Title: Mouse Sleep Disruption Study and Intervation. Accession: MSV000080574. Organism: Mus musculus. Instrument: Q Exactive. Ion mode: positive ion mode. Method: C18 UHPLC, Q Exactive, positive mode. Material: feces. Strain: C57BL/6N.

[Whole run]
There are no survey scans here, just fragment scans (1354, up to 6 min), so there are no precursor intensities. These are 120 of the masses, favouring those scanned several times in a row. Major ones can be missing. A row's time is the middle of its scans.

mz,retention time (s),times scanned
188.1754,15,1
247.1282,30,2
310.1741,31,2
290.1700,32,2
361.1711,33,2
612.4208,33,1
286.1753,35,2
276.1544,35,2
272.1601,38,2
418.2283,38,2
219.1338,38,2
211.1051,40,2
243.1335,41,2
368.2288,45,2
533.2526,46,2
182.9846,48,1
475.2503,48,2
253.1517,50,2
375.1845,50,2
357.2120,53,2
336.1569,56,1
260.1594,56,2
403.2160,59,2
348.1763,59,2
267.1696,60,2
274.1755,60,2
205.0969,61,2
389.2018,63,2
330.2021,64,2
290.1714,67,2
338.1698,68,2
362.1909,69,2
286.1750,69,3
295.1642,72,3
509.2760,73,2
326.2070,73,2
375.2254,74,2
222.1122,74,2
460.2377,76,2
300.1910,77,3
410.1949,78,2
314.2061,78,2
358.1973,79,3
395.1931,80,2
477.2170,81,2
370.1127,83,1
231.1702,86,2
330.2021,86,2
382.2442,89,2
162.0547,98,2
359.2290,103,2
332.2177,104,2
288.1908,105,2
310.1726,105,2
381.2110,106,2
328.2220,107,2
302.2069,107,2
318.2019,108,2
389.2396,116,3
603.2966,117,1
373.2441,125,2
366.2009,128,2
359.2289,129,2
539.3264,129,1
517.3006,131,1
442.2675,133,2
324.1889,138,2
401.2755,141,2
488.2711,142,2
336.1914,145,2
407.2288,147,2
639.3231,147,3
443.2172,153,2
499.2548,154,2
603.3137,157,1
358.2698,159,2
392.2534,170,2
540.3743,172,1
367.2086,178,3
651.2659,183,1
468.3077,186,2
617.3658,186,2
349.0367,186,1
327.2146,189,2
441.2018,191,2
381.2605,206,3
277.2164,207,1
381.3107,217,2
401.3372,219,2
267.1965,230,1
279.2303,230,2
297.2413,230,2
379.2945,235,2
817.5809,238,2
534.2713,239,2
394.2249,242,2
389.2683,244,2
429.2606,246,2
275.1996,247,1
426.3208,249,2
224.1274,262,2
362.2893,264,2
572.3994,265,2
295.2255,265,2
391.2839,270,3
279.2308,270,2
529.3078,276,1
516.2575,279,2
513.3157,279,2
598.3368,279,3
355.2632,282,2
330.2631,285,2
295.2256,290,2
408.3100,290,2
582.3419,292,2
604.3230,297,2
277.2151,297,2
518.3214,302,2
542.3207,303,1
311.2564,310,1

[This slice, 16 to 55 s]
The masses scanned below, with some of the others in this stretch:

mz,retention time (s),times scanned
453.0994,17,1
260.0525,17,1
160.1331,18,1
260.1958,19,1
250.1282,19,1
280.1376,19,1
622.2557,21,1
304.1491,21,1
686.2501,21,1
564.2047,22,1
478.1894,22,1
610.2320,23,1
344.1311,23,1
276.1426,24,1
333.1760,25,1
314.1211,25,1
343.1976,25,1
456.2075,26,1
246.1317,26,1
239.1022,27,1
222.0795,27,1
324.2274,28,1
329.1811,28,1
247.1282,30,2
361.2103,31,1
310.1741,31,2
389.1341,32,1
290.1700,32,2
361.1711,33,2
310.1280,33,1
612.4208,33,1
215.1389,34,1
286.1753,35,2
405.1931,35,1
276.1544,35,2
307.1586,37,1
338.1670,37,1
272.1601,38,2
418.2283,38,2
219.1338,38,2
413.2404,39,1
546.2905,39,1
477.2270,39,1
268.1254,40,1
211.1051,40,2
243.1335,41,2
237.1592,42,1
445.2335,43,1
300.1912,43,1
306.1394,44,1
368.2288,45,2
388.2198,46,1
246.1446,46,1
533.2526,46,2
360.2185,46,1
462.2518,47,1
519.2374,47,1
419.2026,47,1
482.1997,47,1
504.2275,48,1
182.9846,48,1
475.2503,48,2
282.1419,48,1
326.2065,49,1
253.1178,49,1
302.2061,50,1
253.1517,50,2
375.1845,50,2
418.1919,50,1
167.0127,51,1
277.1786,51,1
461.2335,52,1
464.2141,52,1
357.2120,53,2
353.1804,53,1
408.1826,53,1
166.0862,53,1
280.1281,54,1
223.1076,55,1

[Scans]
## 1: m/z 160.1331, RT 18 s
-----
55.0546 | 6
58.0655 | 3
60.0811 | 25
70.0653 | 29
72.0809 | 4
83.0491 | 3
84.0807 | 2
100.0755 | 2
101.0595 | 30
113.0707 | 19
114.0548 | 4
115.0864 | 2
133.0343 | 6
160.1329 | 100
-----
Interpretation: Composition C8H18NO2+; not identified further.
Peaks: 55.0546 = C4H7+; 58.0655 = C3H8N+; 60.0811 = C3H10N+; 70.0653 = C4H8N+ (C4H10O2 lost); 72.0809 = C4H10N+ (C4H8O2 lost); 83.0491 = C5H7O+; 84.0807 = C5H10N+ (C3H8O2 lost); 100.0755 = C5H10NO+ (C3H8O lost); 101.0595 = C5H9O2+ (C3H9N lost); 160.1329 = precursor

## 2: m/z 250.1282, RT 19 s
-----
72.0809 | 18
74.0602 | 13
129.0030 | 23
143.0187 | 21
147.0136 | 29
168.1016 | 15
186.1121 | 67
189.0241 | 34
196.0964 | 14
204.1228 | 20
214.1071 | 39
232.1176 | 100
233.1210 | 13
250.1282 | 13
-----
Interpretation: C10H20NO6+; most likely C10H19NO6 as [M+H]+. No structure assigned.
Peaks: 72.0809 = C4H10N+; 74.0602 = C3H8NO+; 168.1016 = C9H14NO2+; 186.1121 = C9H16NO3+ (CH2O2 + H2O lost); 196.0964 = C10H14NO3+ (3 H2O lost); 204.1228 = C9H18NO4+ (CH2O2 lost); 214.1071 = C10H16NO4+ (2 H2O lost); 232.1176 = C10H18NO5+ (H2O lost); 250.1282 = precursor
Candidates for C10H19NO6 [M+H]+, with the chance of each: CC(C)C(NCC(=O)C(O)C(O)CO)C(=O)O: 10%; none of these: 90%

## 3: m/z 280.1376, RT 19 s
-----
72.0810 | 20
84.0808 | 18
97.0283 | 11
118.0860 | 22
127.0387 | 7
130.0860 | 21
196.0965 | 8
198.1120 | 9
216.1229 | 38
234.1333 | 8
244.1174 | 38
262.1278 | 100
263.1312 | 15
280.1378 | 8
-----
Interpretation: C11H22NO7+; most likely C11H21NO7 as [M+H]+. No structure assigned. Class: Carboxylic acids and derivatives.
Peaks: 72.0810 = C4H10N+; 84.0808 = C5H10N+; 97.0283 = C5H5O2+; 118.0860 = C5H12NO2+; 127.0387 = C6H7O3+; 130.0860 = C6H12NO2+; 196.0965 = C10H14NO3+; 198.1120 = C10H16NO3+; 216.1229 = C10H18NO4+ (CH2O2 + H2O lost); 234.1333 = C10H20NO5+ (CH2O2 lost); 244.1174 = C11H18NO5+ (2 H2O lost); 262.1278 = C11H20NO6+ (H2O lost); 280.1378 = precursor
Candidates for C11H21NO7 [M+H]+, with the chance of each: N-(1-Deoxy-1-fructosyl)valine, CC(C)C(NCC1(O)OC(CO)C(O)C1O)C(=O)O: 16%; CC(C)C(NCC(=O)C(O)C(O)C(O)CO)C(=O)O: 8%; N-(1-deoxy-fructopyranos-1-yl)-valine betaine, CC(C)C(NCC1(O)OCC(O)C(O)C1O)C(=O)O: 7%; none of these: 69%

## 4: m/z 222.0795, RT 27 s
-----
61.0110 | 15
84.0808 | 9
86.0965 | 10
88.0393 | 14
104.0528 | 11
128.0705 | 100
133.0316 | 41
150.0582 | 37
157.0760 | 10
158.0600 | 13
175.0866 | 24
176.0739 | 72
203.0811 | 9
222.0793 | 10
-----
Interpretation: C8H16NO4S+; most likely C8H15NO4S as [M+H]+. No structure assigned.
Peaks: 61.0110 = C2H5S+; 84.0808 = C5H10N+; 86.0965 = C5H12N+; 88.0393 = C3H6NO2+; 104.0528 = C4H10NS+; 128.0705 = C6H10NO2+ (C2H6O2S lost); 133.0316 = C5H9O2S+ (C3H7NO2 lost); 150.0582 = C5H12NO2S+ (C3H4O2 lost); 176.0739 = C7H14NO2S+ (CH2O2 lost); 222.0793 = precursor

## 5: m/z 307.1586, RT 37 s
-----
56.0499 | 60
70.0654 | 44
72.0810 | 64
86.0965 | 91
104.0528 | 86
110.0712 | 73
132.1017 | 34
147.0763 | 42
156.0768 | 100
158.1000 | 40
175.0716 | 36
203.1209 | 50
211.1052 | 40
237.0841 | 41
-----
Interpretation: Fragments with one fitting formula: 86.0965 C5H12N+, 72.0810 C4H10N+, 70.0654 C4H8N+, 56.0499 C3H6N+. Possible markers: 86.0965 (leucine or isoleucine immonium), 70.0654 (proline immonium). No confident formula. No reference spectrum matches.

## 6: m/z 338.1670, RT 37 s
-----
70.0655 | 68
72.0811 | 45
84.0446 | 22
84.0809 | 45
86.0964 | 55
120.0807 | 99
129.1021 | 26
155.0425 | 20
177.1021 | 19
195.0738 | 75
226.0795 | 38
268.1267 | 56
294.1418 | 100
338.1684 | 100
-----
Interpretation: C14H25N3NaO5+; most likely C14H25N3O5 as [M+Na]+. No structure assigned. This ion alone may not settle the call.
Peaks: 70.0655 = C4H8N+; 72.0811 = C4H10N+; 84.0446 = C4H6NO+; 84.0809 = C5H10N+; 86.0964 = C5H12N+; 120.0807 = C8H10N+; 129.1021 = C6H13N2O+; 155.0425 = C4H8N2NaO3+; 177.1021 = C10H13N2O+; 195.0738 = C7H12N2NaO3+; 226.0795 = C7H13N3NaO4+; 268.1267 = C10H19N3NaO4+ (C4H6O lost); 294.1418 = C12H21N3NaO4+ (C2H4O lost); 338.1684 = precursor

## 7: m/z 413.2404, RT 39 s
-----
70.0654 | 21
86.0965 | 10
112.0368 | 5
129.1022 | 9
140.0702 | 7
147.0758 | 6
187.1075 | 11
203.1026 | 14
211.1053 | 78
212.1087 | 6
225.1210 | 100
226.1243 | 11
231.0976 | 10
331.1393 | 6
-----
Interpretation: Fragments with one fitting formula: 147.0758 C5H11N2O3+, 86.0965 C5H12N+, 70.0654 C4H8N+. Possible markers: 70.0654 (proline immonium). No confident formula. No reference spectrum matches.

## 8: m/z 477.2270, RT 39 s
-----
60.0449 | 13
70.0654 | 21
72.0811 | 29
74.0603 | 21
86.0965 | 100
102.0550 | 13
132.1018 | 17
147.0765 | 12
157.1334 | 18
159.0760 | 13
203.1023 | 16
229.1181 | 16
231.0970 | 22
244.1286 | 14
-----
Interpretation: Fragments with one fitting formula: 159.0760 C6H11N2O3+, 102.0550 C4H8NO2+, 86.0965 C5H12N+, 74.0603 C3H8NO+, 72.0811 C4H10N+, 70.0654 C4H8N+, 60.0449 C2H6NO+. Possible markers: 86.0965 (leucine or isoleucine immonium), 70.0654 (proline immonium). No confident formula. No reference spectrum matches.

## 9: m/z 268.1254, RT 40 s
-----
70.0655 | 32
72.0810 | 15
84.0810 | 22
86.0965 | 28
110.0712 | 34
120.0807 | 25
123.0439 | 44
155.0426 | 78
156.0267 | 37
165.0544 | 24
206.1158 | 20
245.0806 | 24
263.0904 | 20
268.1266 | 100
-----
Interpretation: Fragments with one fitting formula: 86.0965 C5H12N+, 84.0810 C5H10N+, 72.0810 C4H10N+, 70.0655 C4H8N+. Possible markers: 86.0965 (leucine or isoleucine immonium), 84.0810 (lysine or pipecolate immonium), 70.0655 (proline immonium). No confident formula. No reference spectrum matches.

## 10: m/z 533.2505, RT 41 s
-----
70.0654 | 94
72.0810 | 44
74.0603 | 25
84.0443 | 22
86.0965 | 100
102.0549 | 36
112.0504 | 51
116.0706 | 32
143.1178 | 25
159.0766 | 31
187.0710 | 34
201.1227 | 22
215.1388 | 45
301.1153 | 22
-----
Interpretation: Fragments with one fitting formula: 116.0706 C5H10NO2+, 102.0549 C4H8NO2+, 86.0965 C5H12N+, 84.0443 C4H6NO+, 74.0603 C3H8NO+, 72.0810 C4H10N+, 70.0654 C4H8N+. Possible markers: 86.0965 (leucine or isoleucine immonium), 84.0443 (glutamate or glutamine fragment), 70.0654 (proline immonium). No confident formula. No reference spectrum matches.

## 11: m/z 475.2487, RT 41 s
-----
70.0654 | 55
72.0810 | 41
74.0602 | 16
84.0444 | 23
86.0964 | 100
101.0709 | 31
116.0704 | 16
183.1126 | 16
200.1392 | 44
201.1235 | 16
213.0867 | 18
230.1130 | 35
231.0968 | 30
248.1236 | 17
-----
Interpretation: C19H35N6O8+; most likely C19H34N6O8 as [M+H]+. No structure assigned. A better scan would help confirm this.
Peaks: 70.0654 = C4H8N+; 72.0810 = C4H10N+; 74.0602 = C3H8NO+; 84.0444 = C4H6NO+; 86.0964 = C5H12N+; 101.0709 = C4H9N2O+; 116.0704 = C5H10NO2+; 183.1126 = C9H15N2O2+; 200.1392 = C9H18N3O2+; 201.1235 = C9H17N2O3+; 213.0867 = C9H13N2O4+; 230.1130 = C9H16N3O4+; 231.0968 = C9H15N2O5+; 248.1236 = C9H18N3O5+

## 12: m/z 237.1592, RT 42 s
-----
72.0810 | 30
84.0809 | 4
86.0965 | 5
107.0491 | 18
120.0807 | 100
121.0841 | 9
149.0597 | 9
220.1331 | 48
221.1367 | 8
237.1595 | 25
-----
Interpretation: Tentatively N-(4-aminobutyl)-3-(4-hydroxyphenyl)propanimidic acid, NCCCCNC(=O)CCc1ccc(O)cc1 (C13H20N2O2, [M+H]+).
Peaks: 72.0810 = C4H10N+; 84.0809 = C5H10N+; 86.0965 = C5H12N+; 107.0491 = C7H7O+; 120.0807 = C8H10N+; 149.0597 = C9H9O2+ (C4H12N2 lost); 220.1331 = C13H18NO2+ (NH3 lost); 237.1595 = precursor
Candidates for C13H20N2O2 [M+H]+, with the chance of each: N-(4-aminobutyl)-3-(4-hydroxyphenyl)propanimidic acid, NCCCCNC(=O)CCc1ccc(O)cc1: 64%; N-(4-aminobutyl)-3-(2-hydroxyphenyl)propanamide, NCCCCNC(=O)CCc1ccccc1O: 5%; none of these: 31%

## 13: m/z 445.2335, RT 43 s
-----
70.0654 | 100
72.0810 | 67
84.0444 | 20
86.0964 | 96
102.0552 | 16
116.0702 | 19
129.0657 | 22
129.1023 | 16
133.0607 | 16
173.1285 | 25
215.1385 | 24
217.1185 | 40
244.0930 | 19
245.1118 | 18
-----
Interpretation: Ion formula probably C24H33N2O6+. The call may need more than this one scan.
Peaks: 70.0654 = C4H8N+; 72.0810 = C4H10N+; 84.0444 = C4H6NO+; 86.0964 = C5H12N+; 102.0552 = C4H8NO2+; 116.0702 = C5H10NO2+; 129.0657 = C5H9N2O2+; 129.1023 = C6H13N2O+; 133.0607 = C4H9N2O3+; 173.1285 = C8H17N2O2+; 215.1385 = C10H19N2O3+; 217.1185 = C9H17N2O4+; 244.0930 = C11H16O6+•; 245.1118 = C10H17N2O5+

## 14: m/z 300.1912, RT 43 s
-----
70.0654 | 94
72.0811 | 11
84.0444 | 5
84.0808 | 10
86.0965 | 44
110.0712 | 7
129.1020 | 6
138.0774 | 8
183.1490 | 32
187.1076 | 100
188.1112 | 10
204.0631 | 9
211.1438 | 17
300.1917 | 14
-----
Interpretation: C14H26N3O4+; most likely C14H25N3O4 as [M+H]+. No structure assigned.
Peaks: 70.0654 = C4H8N+; 72.0811 = C4H10N+; 84.0444 = C4H6NO+; 84.0808 = C5H10N+; 86.0965 = C5H12N+; 110.0712 = C5H8N3+; 129.1020 = C6H13N2O+; 183.1490 = C10H19N2O+; 187.1076 = C8H15N2O3+; 211.1438 = C11H19N2O2+ (C3H7NO2 lost); 300.1917 = precursor
Candidates for C14H25N3O4 [M+H]+, with the chance of each: Ile-Pro-Ala, CCC(C)C(N)C(=O)N1CCCC1C(=O)NC(C)C(=O)O: 16%; Leu-Pro-Ala, CC(C)CC(N)C(=O)N1CCCC1C(=O)NC(C)C(=O)O: 11%; none of these: 73%

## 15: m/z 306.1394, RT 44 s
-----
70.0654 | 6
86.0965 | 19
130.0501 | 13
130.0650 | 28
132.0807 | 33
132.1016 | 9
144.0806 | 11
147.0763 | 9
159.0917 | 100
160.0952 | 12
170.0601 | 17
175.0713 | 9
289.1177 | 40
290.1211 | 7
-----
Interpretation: Fragments with one fitting formula: 159.0917 C10H11N2+, 147.0763 C5H11N2O3+, 86.0965 C5H12N+, 70.0654 C4H8N+. Possible markers: 159.0917 (tryptophan immonium), 86.0965 (leucine or isoleucine immonium). No confident formula. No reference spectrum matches.

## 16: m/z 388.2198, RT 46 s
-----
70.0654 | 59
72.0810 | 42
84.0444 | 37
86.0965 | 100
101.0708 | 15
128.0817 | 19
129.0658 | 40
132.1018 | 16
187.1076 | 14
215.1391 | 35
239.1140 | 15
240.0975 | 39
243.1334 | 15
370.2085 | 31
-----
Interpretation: [M+H]+ of C16H29N5O6; a weak lead is Gln-Gln-Leu, CC(C)CC(NC(=O)C(CCC(N)=O)NC(=O)C(N)CCC(N)=O)C(=O)O or something close to it.
Peaks: 70.0654 = C4H8N+; 72.0810 = C4H10N+; 84.0444 = C4H6NO+; 86.0965 = C5H12N+; 101.0708 = C4H9N2O+; 128.0817 = C5H10N3O+; 129.0658 = C5H9N2O2+; 132.1018 = C6H14NO2+; 187.1076 = C8H15N2O3+; 215.1391 = C10H19N2O3+; 239.1140 = C10H15N4O3+; 240.0975 = C10H14N3O4+; 243.1334 = C11H19N2O4+; 370.2085 = C16H28N5O5+ (H2O lost)
Candidates for C16H29N5O6 [M+H]+, with the chance of each: Gln-Gln-Leu, CC(C)CC(NC(=O)C(CCC(N)=O)NC(=O)C(N)CCC(N)=O)C(=O)O: 43%; Gln-Gln-Ile, CCC(C)C(NC(=O)C(CCC(N)=O)NC(=O)C(N)CCC(N)=O)C(=O)O: 10%; none of these: 47%

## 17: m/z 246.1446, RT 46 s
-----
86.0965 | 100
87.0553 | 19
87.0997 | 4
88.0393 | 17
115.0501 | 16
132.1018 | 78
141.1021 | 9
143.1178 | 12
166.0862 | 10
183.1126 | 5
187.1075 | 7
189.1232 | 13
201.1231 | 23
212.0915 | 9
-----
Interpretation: C10H20N3O4+; most likely C10H19N3O4 as [M+H]+. No structure assigned. Class: Carboxylic acids and derivatives.
Peaks: 86.0965 = C5H12N+; 87.0553 = C3H7N2O+; 88.0393 = C3H6NO2+; 115.0501 = C4H7N2O2+; 132.1018 = C6H14NO2+; 141.1021 = C7H13N2O+; 143.1178 = C7H15N2O+; 166.0862 = C9H12NO2+; 183.1126 = C9H15N2O2+ (CH5NO2 lost); 187.1075 = C8H15N2O3+ (C2H5NO lost); 189.1232 = C8H17N2O3+ (C2H3NO lost); 201.1231 = C9H17N2O3+ (CH3NO lost)
Candidates for C10H19N3O4 [M+H]+, with the chance of each: Asn-Leu, CC(C)CC(NC(=O)C(N)CC(N)=O)C(=O)O: 12%; Asparaginyl-Isoleucine, CCC(C)C(NC(=O)C(N)CC(N)=O)C(=O)O: 4%; none of these: 84%

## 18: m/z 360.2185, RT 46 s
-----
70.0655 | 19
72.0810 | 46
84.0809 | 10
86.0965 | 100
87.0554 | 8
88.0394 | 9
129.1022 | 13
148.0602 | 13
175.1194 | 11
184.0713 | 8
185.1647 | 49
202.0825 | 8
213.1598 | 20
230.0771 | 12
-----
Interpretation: Fragments with one fitting formula: 88.0394 C3H6NO2+, 87.0554 C3H7N2O+, 86.0965 C5H12N+, 84.0809 C5H10N+, 72.0810 C4H10N+, 70.0655 C4H8N+. Possible markers: 70.0655 (proline immonium). No confident formula. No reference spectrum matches.

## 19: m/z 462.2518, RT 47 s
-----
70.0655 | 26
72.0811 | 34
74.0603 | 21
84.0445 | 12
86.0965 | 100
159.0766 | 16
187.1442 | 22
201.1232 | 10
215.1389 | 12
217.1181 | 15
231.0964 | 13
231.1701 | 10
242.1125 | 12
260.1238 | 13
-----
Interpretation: Fragments with one fitting formula: 86.0965 C5H12N+, 84.0445 C4H6NO+, 74.0603 C3H8NO+, 72.0811 C4H10N+, 70.0655 C4H8N+. Possible markers: 86.0965 (leucine or isoleucine immonium), 70.0655 (proline immonium). No confident formula. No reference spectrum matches.

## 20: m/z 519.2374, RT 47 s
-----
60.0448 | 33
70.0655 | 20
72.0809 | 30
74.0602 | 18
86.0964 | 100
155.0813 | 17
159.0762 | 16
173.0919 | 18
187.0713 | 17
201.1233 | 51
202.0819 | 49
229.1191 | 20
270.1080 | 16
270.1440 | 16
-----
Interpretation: Fragments with one fitting formula: 159.0762 C6H11N2O3+, 86.0964 C5H12N+, 74.0602 C3H8NO+, 72.0809 C4H10N+, 70.0655 C4H8N+, 60.0448 C2H6NO+. Possible markers: 86.0964 (leucine or isoleucine immonium), 70.0655 (proline immonium). No confident formula. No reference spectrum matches.

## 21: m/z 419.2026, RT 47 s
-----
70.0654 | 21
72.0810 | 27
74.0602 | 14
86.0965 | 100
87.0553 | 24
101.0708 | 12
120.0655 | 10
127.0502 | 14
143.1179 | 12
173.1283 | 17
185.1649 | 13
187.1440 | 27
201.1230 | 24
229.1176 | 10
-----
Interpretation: Fragments with one fitting formula: 143.1179 C7H15N2O+, 120.0655 C4H10NO3+, 101.0708 C4H9N2O+, 87.0553 C3H7N2O+, 86.0965 C5H12N+, 74.0602 C3H8NO+, 72.0810 C4H10N+, 70.0654 C4H8N+. Possible markers: 86.0965 (leucine or isoleucine immonium), 70.0654 (proline immonium). Ranked ion formulas (unconfirmed): C18H31N2O9+, score 0.15. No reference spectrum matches.

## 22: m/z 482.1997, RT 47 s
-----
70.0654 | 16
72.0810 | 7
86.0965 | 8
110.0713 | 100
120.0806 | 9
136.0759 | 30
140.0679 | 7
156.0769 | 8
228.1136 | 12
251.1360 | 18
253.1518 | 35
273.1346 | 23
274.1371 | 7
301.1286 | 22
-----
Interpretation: Fragments with one fitting formula: 136.0759 C8H10NO+, 120.0806 C8H10N+, 86.0965 C5H12N+, 72.0810 C4H10N+, 70.0654 C4H8N+. Possible markers: 136.0759 (tyrosine immonium), 70.0654 (proline immonium). No confident formula. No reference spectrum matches.

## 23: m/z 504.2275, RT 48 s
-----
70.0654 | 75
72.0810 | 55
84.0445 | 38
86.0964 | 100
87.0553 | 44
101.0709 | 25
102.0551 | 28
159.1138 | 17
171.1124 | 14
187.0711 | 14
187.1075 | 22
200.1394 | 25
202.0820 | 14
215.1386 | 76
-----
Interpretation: Fragments with one fitting formula: 102.0551 C4H8NO2+, 101.0709 C4H9N2O+, 87.0553 C3H7N2O+, 86.0964 C5H12N+, 84.0445 C4H6NO+, 72.0810 C4H10N+, 70.0654 C4H8N+. Possible markers: 86.0964 (leucine or isoleucine immonium), 84.0445 (glutamate or glutamine fragment), 70.0654 (proline immonium). No confident formula. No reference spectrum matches.

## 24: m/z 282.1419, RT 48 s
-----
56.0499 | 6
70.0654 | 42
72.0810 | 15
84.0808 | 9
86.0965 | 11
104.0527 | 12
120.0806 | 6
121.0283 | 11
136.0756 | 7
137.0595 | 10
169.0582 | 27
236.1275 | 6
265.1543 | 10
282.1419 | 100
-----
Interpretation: C11H21N3NaO4+; most likely C11H21N3O4 as [M+Na]+. No structure assigned. A better scan would help confirm this.
Peaks: 56.0499 = C3H6N+; 70.0654 = C4H8N+; 72.0810 = C4H10N+; 84.0808 = C5H10N+; 86.0965 = C5H12N+; 120.0806 = C8H10N+; 121.0283 = C7H5O2+; 136.0756 = C8H10NO+; 137.0595 = C8H9O2+; 169.0582 = C5H10N2NaO3+; 282.1419 = precursor

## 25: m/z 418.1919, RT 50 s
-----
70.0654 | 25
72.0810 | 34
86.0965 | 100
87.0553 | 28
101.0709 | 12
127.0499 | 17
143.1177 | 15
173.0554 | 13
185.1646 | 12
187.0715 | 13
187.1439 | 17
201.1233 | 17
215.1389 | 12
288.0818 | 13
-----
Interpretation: Fragments with one fitting formula: 173.0554 C6H9N2O4+, 127.0499 C5H7N2O2+, 101.0709 C4H9N2O+, 87.0553 C3H7N2O+, 86.0965 C5H12N+, 72.0810 C4H10N+, 70.0654 C4H8N+. Possible markers: 86.0965 (leucine or isoleucine immonium), 70.0654 (proline immonium). No confident formula. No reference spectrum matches.

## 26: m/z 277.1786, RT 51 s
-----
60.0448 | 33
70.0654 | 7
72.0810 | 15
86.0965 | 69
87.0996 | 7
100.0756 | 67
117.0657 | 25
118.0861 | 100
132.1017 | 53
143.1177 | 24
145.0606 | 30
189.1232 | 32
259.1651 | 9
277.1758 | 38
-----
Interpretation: Fragments with one fitting formula: 86.0965 C5H12N+, 72.0810 C4H10N+, 70.0654 C4H8N+, 60.0448 C2H6NO+. Possible markers: 86.0965 (leucine or isoleucine immonium). No confident formula. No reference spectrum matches.

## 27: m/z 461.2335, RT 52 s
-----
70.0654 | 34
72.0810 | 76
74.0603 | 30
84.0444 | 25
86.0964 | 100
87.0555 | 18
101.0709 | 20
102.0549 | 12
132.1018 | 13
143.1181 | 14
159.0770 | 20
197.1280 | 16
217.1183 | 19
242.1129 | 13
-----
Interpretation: Fragments with one fitting formula: 143.1181 C7H15N2O+, 102.0549 C4H8NO2+, 101.0709 C4H9N2O+, 87.0555 C3H7N2O+, 86.0964 C5H12N+, 84.0444 C4H6NO+, 74.0603 C3H8NO+, 72.0810 C4H10N+, 70.0654 C4H8N+. Possible markers: 86.0964 (leucine or isoleucine immonium), 84.0444 (glutamate or glutamine fragment), 70.0654 (proline immonium). No confident formula. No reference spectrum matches.

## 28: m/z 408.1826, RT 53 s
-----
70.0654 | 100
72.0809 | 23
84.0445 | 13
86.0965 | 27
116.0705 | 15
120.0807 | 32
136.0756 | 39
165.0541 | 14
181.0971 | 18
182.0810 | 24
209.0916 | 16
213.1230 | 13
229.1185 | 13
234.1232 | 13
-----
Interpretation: Fragments with one fitting formula: 120.0807 C8H10N+, 116.0705 C5H10NO2+, 86.0965 C5H12N+, 84.0445 C4H6NO+, 72.0809 C4H10N+, 70.0654 C4H8N+. Possible markers: 120.0807 (phenylalanine immonium), 86.0965 (leucine or isoleucine immonium), 70.0654 (proline immonium). No confident formula. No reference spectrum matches.

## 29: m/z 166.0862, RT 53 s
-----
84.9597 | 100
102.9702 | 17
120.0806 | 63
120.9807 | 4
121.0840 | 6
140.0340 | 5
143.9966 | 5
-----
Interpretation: Composition C9H12NO2+; not identified further. A better scan would help confirm this. Some main peaks are unassigned, so the spectrum may be mixed.

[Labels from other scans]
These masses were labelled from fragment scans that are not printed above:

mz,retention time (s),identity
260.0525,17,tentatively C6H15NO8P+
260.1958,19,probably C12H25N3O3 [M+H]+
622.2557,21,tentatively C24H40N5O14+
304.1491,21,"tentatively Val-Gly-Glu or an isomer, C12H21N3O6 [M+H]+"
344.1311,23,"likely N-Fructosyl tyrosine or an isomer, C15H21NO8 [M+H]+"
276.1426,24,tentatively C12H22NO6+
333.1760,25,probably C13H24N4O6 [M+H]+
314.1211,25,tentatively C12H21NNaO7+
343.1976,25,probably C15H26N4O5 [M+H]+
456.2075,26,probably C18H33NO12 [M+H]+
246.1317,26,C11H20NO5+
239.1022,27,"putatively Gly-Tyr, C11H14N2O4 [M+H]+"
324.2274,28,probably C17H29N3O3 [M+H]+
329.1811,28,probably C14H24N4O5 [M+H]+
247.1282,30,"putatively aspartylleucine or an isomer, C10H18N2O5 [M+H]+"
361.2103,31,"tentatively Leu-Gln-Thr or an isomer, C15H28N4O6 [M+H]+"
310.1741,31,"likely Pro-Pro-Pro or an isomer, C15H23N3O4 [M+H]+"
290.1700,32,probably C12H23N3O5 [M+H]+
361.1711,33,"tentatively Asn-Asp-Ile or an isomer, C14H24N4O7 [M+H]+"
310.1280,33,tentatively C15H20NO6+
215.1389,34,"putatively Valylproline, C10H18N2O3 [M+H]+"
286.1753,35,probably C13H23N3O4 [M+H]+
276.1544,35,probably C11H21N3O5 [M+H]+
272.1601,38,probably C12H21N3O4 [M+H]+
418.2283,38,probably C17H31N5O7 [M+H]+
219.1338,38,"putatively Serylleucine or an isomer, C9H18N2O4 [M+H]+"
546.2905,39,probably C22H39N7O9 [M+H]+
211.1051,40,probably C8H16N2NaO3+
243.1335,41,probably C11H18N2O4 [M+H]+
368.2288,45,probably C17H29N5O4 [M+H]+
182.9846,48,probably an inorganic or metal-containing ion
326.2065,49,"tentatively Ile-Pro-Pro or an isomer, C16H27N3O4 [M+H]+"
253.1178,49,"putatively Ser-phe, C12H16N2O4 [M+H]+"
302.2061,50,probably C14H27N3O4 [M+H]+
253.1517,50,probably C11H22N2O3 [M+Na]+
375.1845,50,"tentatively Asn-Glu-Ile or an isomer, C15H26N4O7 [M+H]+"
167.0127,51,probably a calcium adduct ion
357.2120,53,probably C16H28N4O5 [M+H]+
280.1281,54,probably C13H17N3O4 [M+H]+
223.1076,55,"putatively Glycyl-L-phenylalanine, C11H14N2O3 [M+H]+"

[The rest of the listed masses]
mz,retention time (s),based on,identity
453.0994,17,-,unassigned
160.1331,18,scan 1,C8H18NO2+
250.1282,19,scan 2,probably C10H19NO6 [M+H]+
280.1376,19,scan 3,probably C11H21NO7 [M+H]+
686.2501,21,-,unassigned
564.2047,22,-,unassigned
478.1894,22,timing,probably [M+Na]+ of the molecule that gives 456.2075 (C18H33NO12)
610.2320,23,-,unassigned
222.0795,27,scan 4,probably C8H15NO4S [M+H]+
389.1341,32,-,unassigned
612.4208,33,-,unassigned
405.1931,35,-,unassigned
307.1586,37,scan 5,unassigned
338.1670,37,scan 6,probably C14H25N3O5 [M+Na]+
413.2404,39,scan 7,unassigned
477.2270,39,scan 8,unassigned
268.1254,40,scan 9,unassigned
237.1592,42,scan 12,"tentatively N-(4-aminobutyl)-3-(4-hydroxyphenyl)propanimidic acid, C13H20N2O2 [M+H]+"
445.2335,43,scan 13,tentatively C24H33N2O6+
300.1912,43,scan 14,probably C14H25N3O4 [M+H]+
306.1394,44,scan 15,unassigned
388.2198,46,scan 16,"tentatively Gln-Gln-Leu or an isomer, C16H29N5O6 [M+H]+"
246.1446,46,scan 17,probably C10H19N3O4 [M+H]+
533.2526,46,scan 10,unassigned
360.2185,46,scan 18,unassigned
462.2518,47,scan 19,unassigned
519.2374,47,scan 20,unassigned
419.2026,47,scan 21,unassigned
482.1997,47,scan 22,unassigned
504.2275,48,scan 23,unassigned
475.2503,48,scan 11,probably C19H34N6O8 [M+H]+
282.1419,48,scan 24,probably C11H21N3O4 [M+Na]+
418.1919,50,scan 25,unassigned
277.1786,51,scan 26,unassigned
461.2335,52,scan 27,unassigned
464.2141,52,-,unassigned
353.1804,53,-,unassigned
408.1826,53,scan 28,unassigned
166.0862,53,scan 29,probably C9H12NO2+ (the spectrum may be mixed)

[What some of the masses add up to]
- At 26 s, 2 masses probably come from one molecule, C18H33NO12: 456.2075 [M+H]+ and 478.1894 [M+Na]+.